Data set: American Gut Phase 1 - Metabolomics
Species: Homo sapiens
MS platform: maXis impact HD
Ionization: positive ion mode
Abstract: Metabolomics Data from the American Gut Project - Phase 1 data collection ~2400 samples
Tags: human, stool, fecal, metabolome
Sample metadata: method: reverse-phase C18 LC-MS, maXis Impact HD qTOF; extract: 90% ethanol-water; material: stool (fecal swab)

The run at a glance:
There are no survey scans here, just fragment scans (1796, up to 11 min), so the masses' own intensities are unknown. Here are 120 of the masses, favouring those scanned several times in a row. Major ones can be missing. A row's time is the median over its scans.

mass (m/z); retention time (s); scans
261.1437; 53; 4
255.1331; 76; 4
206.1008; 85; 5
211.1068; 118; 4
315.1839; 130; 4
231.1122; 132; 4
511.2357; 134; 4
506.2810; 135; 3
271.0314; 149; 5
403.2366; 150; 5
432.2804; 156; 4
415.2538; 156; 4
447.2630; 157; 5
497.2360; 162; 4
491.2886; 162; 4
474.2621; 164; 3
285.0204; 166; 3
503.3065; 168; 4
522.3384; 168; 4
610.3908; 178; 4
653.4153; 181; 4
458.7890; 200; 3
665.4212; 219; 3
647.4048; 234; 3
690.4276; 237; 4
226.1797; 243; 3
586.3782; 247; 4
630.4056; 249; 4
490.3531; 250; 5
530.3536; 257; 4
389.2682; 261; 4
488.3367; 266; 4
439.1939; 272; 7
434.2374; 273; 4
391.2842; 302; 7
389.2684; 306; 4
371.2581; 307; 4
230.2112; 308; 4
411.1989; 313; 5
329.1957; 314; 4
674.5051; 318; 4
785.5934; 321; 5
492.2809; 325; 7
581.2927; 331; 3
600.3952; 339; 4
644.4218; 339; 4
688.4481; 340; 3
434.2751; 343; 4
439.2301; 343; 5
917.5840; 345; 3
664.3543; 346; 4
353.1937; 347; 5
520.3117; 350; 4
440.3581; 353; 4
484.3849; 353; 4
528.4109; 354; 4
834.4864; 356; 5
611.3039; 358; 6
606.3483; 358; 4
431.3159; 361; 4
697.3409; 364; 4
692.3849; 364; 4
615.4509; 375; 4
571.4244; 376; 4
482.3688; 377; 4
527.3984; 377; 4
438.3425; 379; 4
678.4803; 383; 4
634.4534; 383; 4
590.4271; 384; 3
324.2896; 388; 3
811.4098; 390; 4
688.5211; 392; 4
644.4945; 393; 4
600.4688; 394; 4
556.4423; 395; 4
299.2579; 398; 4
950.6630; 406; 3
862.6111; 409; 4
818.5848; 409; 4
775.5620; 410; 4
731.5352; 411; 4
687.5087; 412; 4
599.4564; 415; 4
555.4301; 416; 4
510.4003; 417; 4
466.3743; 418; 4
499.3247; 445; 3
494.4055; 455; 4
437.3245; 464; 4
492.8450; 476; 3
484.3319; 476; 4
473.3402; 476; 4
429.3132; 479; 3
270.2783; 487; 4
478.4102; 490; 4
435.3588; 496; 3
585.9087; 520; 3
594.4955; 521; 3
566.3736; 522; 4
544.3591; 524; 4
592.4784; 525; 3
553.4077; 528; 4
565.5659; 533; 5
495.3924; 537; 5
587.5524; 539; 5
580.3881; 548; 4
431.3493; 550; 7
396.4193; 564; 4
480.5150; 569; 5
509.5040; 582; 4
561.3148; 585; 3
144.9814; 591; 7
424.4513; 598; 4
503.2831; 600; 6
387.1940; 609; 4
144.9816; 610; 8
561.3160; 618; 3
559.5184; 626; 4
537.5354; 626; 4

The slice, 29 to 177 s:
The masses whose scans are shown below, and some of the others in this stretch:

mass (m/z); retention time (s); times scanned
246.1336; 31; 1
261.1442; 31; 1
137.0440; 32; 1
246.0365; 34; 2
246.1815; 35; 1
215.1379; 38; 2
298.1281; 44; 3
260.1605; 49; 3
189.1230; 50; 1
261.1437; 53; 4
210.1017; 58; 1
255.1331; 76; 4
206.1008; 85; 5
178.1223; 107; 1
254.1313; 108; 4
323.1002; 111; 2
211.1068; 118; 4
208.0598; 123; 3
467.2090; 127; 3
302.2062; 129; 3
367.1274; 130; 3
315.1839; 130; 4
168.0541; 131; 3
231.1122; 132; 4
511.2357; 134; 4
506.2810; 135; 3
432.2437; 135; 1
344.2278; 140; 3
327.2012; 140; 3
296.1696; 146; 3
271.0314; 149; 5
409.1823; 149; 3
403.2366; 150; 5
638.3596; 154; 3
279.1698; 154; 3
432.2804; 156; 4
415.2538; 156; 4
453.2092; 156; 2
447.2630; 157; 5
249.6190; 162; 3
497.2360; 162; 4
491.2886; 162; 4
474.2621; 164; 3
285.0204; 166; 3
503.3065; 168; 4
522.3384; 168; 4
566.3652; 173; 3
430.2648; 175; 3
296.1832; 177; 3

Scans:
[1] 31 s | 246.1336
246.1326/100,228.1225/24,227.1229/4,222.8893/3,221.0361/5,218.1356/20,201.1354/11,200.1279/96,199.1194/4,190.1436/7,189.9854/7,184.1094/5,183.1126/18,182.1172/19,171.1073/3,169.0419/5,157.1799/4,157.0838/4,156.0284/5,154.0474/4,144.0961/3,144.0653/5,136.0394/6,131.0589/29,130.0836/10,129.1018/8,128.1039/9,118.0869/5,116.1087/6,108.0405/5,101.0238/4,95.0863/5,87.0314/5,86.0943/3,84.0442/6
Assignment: Likely formula C11H19NO5 ([M+H]+, ion C11H20NO5+). Estimated probability 0.83. Likely class: Carboxylic acids and derivatives.
Annotated peaks:
- 84.0442: C4H6NO+
- 95.0863: C7H11+
- 101.0238: C4H5O3+
- 118.0869: C5H12NO2+
- 144.0653: C6H10NO3+
- 182.1172: C10H16NO2+ (loss of CH2O2 + H2O)
- 190.1436: C9H20NO3+ (loss of C2O2)
- 200.1279: C10H18NO3+ (loss of CH2O2)
- 228.1225: C11H18NO4+ (loss of H2O)
- 246.1326: precursor

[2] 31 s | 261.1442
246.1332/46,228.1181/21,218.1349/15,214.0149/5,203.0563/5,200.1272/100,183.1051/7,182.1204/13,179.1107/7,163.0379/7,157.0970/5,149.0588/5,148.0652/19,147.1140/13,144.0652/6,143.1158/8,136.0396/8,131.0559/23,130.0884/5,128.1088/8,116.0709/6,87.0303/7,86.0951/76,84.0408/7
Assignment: Ion formula probably C11H21N2O5+. This scan alone may not settle the call.

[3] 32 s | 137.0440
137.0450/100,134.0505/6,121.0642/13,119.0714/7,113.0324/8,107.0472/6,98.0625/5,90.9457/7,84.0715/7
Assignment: Ion formula probably C4H9O5+. This scan alone may not settle the call.

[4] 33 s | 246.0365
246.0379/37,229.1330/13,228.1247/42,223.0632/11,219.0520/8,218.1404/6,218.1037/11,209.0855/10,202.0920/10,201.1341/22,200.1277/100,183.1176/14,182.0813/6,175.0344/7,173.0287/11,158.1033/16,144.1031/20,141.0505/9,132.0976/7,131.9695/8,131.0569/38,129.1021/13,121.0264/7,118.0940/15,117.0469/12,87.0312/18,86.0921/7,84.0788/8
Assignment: Ion formula probably C10H9NNaO5+. This ion alone may not settle the call.

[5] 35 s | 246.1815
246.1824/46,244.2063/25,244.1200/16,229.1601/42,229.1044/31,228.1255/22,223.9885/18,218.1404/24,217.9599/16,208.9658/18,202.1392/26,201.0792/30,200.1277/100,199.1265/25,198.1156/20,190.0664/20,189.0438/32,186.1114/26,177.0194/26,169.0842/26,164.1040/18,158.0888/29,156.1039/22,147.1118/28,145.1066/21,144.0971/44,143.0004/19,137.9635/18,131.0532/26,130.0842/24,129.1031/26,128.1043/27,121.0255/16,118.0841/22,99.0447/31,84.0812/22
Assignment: Fragments with one fitting formula: 147.1118 C6H15N2O2+, 99.0447 C5H7O2+, 84.0812 C5H10N+. Often a marker: 84.0812 (lysine or pipecolate immonium); isomers are possible.

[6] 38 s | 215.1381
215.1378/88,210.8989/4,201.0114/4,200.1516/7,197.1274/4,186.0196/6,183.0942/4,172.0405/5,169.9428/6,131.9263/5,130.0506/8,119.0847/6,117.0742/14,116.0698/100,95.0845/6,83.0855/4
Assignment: Likely formula C10H18N2O3 ([M+H]+, ion C10H19N2O3+). Estimated probability 0.92. Likely class: Carboxylic acids and derivatives. This scan alone may not settle the call.
Annotated peaks:
- 83.0855: C6H11+
- 95.0845: C7H11+
- 116.0698: C5H10NO2+ (loss of C5H9NO)
- 119.0847: C9H11+
- 130.0506: C5H8NO3+ (loss of C5H11N)
- 215.1378: precursor

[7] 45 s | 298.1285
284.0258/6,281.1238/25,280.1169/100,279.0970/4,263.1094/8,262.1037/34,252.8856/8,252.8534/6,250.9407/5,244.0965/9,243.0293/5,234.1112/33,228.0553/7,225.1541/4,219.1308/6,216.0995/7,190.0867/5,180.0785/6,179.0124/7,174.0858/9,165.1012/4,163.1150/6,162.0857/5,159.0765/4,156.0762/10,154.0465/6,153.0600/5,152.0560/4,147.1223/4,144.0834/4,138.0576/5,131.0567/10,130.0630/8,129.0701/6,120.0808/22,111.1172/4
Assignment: Ion formula probably C14H20NO6+. Estimated probability 0.85.
Annotated peaks:
- 111.1172: C8H15+
- 120.0808: C8H10N+
- 129.0701: C10H9+
- 152.0560: C4H10NO5+
- 190.0867: C11H12NO2+
- 234.1112: C13H16NO3+ (loss of CH2O2 + H2O)
- 244.0965: C14H14NO3+ (loss of 3 H2O)
- 280.1169: C14H18NO5+ (loss of H2O)
- 281.1238: C14H19NO5+•

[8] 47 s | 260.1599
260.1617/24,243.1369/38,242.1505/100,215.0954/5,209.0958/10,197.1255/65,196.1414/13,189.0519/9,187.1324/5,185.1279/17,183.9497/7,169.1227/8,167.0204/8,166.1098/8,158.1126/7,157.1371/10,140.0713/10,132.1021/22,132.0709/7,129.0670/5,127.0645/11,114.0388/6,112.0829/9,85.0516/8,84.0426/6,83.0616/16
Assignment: Likely formula C11H21N3O4 ([M+H]+, ion C11H22N3O4+).

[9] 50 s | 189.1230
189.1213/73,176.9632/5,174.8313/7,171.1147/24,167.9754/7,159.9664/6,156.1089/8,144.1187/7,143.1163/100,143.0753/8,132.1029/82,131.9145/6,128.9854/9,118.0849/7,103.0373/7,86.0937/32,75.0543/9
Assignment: Precursor loses CH2O2 to 143.1163. Fragments with one fitting formula: 75.0543 C2H7N2O+.

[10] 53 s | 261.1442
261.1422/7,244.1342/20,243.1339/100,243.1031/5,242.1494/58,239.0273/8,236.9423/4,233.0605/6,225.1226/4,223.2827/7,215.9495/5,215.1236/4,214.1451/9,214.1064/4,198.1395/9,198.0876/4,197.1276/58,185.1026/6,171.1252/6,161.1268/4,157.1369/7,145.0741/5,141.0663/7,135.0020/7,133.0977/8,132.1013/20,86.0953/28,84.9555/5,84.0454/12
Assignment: Likely formula C11H20N2O5 ([M+H]+, ion C11H21N2O5+). This scan alone may not settle the call. Estimated probability 0.91.
Annotated peaks:
- 86.0953: C5H12N+
- 132.1013: C6H14NO2+
- 133.0977: C5H13N2O2+
- 141.0663: C6H9N2O2+
- 197.1276: C10H17N2O2+ (loss of CH2O2 + H2O)
- 243.1339: C11H19N2O4+ (loss of H2O)
- 261.1422: precursor

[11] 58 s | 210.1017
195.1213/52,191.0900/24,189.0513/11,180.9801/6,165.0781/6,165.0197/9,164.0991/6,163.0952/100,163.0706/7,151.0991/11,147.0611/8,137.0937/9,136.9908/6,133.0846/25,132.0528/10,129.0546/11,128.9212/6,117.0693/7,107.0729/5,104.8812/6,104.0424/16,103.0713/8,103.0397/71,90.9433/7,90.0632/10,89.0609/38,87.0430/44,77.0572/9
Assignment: Not annotated.

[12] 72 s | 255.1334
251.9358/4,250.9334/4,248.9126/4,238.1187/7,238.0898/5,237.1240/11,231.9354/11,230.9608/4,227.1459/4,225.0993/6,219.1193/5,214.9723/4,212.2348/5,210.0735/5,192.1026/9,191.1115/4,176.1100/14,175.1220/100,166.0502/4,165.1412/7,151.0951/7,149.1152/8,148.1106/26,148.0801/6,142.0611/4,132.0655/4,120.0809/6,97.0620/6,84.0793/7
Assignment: Tentatively pyrraline, NC(CCCCn1c(C=O)ccc1CO)C(=O)O or a related isomer (C12H18N2O4, [M+H]+). Estimated probability 0.58. Likely class: Carboxylic acids and derivatives.
Annotated peaks:
- 120.0809: C8H10N+
- 132.0655: C5H10NO3+
- 166.0502: C8H8NO3+ (loss of C4H11NO)
- 175.1220: C11H15N2+ (loss of CH4O4)
- 192.1026: C11H14NO2+ (loss of CH5NO2)
- 237.1240: C12H17N2O3+ (loss of H2O)
Possible structures for C12H18N2O4 [M+H]+ (probability):
- pyrraline, NC(CCCCn1c(C=O)ccc1CO)C(=O)O (0.42)
- CNC(CCCn1c(C=O)ccc1CO)C(=O)O (in silico) (0.03)
- not listed (0.55)

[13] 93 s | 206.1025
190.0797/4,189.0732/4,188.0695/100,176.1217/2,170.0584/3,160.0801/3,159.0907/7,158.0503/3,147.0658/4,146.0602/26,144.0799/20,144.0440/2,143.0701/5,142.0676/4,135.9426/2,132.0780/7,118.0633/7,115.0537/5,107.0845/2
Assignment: Candidate ion formulas, none certain: C9H12N5O+, score 0.23. Fragments with one fitting formula: 159.0907 C10H11N2+, 144.0799 C10H10N+.

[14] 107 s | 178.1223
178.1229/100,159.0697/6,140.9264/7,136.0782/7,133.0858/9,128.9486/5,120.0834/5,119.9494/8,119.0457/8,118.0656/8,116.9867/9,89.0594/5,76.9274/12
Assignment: Ion formula probably C11H16NO+.

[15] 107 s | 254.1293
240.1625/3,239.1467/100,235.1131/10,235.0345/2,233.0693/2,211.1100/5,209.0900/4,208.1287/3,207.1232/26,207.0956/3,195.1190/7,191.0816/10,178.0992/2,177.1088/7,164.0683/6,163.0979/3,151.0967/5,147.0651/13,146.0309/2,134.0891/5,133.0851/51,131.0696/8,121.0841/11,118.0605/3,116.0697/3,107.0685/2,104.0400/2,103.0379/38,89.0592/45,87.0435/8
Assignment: No annotation.

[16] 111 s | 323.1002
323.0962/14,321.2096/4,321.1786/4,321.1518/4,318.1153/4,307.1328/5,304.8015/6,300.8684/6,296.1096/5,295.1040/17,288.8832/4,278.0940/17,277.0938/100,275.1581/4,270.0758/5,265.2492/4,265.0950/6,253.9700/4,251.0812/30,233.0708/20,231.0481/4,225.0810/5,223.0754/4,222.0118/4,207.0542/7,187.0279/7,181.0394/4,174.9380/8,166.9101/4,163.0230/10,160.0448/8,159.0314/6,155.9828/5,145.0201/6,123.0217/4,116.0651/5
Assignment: Ion formula probably C16H16N2NaO4+. Estimated probability 0.61.
Annotated peaks:
- 207.0542: C13H7N2O+
- 233.0708: C15H9N2O+
- 251.0812: C15H11N2O2+
- 270.0758: C15H12NO4+ (loss of CH4NNa)
- 277.0938: C15H14N2NaO2+ (loss of CH2O2)
- 295.1040: C15H16N2NaO3+ (loss of CO)
- 323.0962: precursor

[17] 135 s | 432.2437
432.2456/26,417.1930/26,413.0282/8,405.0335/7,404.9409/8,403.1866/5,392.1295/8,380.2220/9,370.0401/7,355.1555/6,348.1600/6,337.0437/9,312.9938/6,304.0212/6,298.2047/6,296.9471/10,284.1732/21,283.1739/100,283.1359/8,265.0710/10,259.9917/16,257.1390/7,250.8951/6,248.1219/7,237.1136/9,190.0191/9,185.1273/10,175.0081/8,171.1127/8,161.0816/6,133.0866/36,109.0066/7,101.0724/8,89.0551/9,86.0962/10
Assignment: Fragments with one fitting formula: 133.0866 C6H13O3+, 86.0962 C5H12N+. Often a marker: 133.0866 (polyethylene glycol unit); isomers are possible.

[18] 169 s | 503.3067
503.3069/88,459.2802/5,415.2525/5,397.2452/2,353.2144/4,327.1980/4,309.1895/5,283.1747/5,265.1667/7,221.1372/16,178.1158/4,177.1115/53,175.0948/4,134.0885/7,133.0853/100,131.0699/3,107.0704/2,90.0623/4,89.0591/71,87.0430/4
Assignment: [M+H]+ of undecaethylene glycol (C22H46O12); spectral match. OCCOCCOCCOCCOCCOCCOCCOCCOCCOCCOCCO A positional isomer or stereoisomer could give the same spectrum. (Organic oxygen compounds > Organooxygen compounds).
Annotated peaks:
- 87.0430: C4H7O2+
- 89.0591: C4H9O2+ (piece *CCOCCO)
- 107.0704: C4H11O3+ (piece *OCCOCCO)
- 131.0699: C6H11O3+
- 133.0853: C6H13O3+ (piece *CCOCCOCCO)
- 221.1372: C10H21O5+ (piece *CCOCCOCCOCCOCCO)
- 283.1747: C12H27O7+ (piece *OCCOCCOCCOCCOCCOCCO)
- 503.3069: precursor

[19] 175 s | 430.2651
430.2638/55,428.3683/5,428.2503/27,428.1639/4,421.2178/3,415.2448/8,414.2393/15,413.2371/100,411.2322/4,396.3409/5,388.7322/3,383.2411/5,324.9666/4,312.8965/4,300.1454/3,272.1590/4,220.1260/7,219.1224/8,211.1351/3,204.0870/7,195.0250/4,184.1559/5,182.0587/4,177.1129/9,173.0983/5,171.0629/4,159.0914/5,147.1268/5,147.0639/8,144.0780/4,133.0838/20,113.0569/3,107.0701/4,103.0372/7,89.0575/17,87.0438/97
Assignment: Likely formula C18H36O10 ([M+NH4]+, ion C18H40NO10+). Estimated probability 0.95.
Annotated peaks:
- 87.0438: C4H7O2+
- 147.0639: C6H11O4+
- 182.0587: C12H8NO+
- 204.0870: C8H14NO5+
- 219.1224: C10H19O5+
- 413.2371: C18H37O10+ (loss of NH3)
- 430.2638: precursor
Possible structures for C18H36O10 [M+NH4]+ (probability):
- CC(=O)OCCOCCOCCOCCOCCOCCOCCOCCO (in silico) (0.20)
- not listed (0.80)

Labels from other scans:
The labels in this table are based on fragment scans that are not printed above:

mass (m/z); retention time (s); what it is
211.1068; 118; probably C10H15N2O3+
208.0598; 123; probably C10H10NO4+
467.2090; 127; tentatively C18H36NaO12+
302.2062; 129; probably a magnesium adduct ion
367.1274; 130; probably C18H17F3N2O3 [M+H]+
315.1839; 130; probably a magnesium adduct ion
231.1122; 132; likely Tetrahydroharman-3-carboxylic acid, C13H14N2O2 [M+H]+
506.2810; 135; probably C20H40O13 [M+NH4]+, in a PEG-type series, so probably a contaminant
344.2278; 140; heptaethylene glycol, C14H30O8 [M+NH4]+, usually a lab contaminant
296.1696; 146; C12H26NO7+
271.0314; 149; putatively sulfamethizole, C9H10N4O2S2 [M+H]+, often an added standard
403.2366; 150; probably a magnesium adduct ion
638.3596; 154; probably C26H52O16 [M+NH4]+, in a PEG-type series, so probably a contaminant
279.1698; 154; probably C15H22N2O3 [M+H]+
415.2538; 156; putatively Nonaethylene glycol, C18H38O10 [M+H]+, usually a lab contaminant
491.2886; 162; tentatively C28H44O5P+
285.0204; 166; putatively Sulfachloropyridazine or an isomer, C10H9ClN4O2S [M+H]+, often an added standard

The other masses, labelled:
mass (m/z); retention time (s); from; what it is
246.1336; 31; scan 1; probably C11H19NO5 [M+H]+
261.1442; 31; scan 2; tentatively C11H21N2O5+
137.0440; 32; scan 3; tentatively C4H9O5+
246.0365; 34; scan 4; tentatively C10H9NNaO5+
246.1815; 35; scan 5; unlabelled
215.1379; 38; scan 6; probably C10H18N2O3 [M+H]+
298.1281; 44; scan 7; tentatively C14H20NO6+
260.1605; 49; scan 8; probably C11H21N3O4 [M+H]+
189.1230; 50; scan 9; unlabelled
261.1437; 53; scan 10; probably C11H20N2O5 [M+H]+
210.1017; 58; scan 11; unlabelled
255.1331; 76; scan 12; tentatively pyrraline or an isomer, C12H18N2O4 [M+H]+
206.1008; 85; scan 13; unlabelled
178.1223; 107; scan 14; tentatively C11H16NO+
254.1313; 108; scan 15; unlabelled
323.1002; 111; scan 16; tentatively C16H16N2NaO4+
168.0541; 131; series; probably an ethoxylated polymer, one of a series 44.026 Da apart in neutral mass
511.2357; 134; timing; probably [M+Na]+ of the molecule that gives 506.2810 (C20H40O13), in a PEG-type series, so probably a contaminant
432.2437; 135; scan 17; unlabelled
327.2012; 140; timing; probably [M+H]+ of the molecule that gives 344.2278 (heptaethylene glycol), usually a lab contaminant
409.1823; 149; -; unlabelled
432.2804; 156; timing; probably [M+NH4]+ of the molecule that gives 415.2538 (putatively Nonaethylene glycol), usually a lab contaminant
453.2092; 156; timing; probably [M+K]+ of the molecule that gives 415.2538 (putatively Nonaethylene glycol), usually a lab contaminant
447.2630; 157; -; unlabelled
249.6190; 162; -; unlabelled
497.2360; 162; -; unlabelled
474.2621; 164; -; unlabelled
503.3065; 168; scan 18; putatively undecaethylene glycol, C22H46O12 [M+H]+, usually a lab contaminant
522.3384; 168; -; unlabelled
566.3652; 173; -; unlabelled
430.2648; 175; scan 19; probably C18H36O10 [M+NH4]+, in a PEG-type series, so probably a contaminant
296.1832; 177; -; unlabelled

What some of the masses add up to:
- At 135 s, 2 masses probably come from one molecule, C20H40O13, in a PEG-type series, so probably a contaminant: 506.2810 [M+NH4]+ and 511.2357 [M+Na]+.
- At 140 s, 2 masses probably come from one molecule, heptaethylene glycol (C14H30O8), usually a lab contaminant: 344.2278 [M+NH4]+ and 327.2012 [M+H]+.
- At 156 s, 3 masses probably come from one molecule, putatively Nonaethylene glycol (C18H38O10), usually a lab contaminant: 415.2538 [M+H]+, 432.2804 [M+NH4]+ and 453.2092 [M+K]+.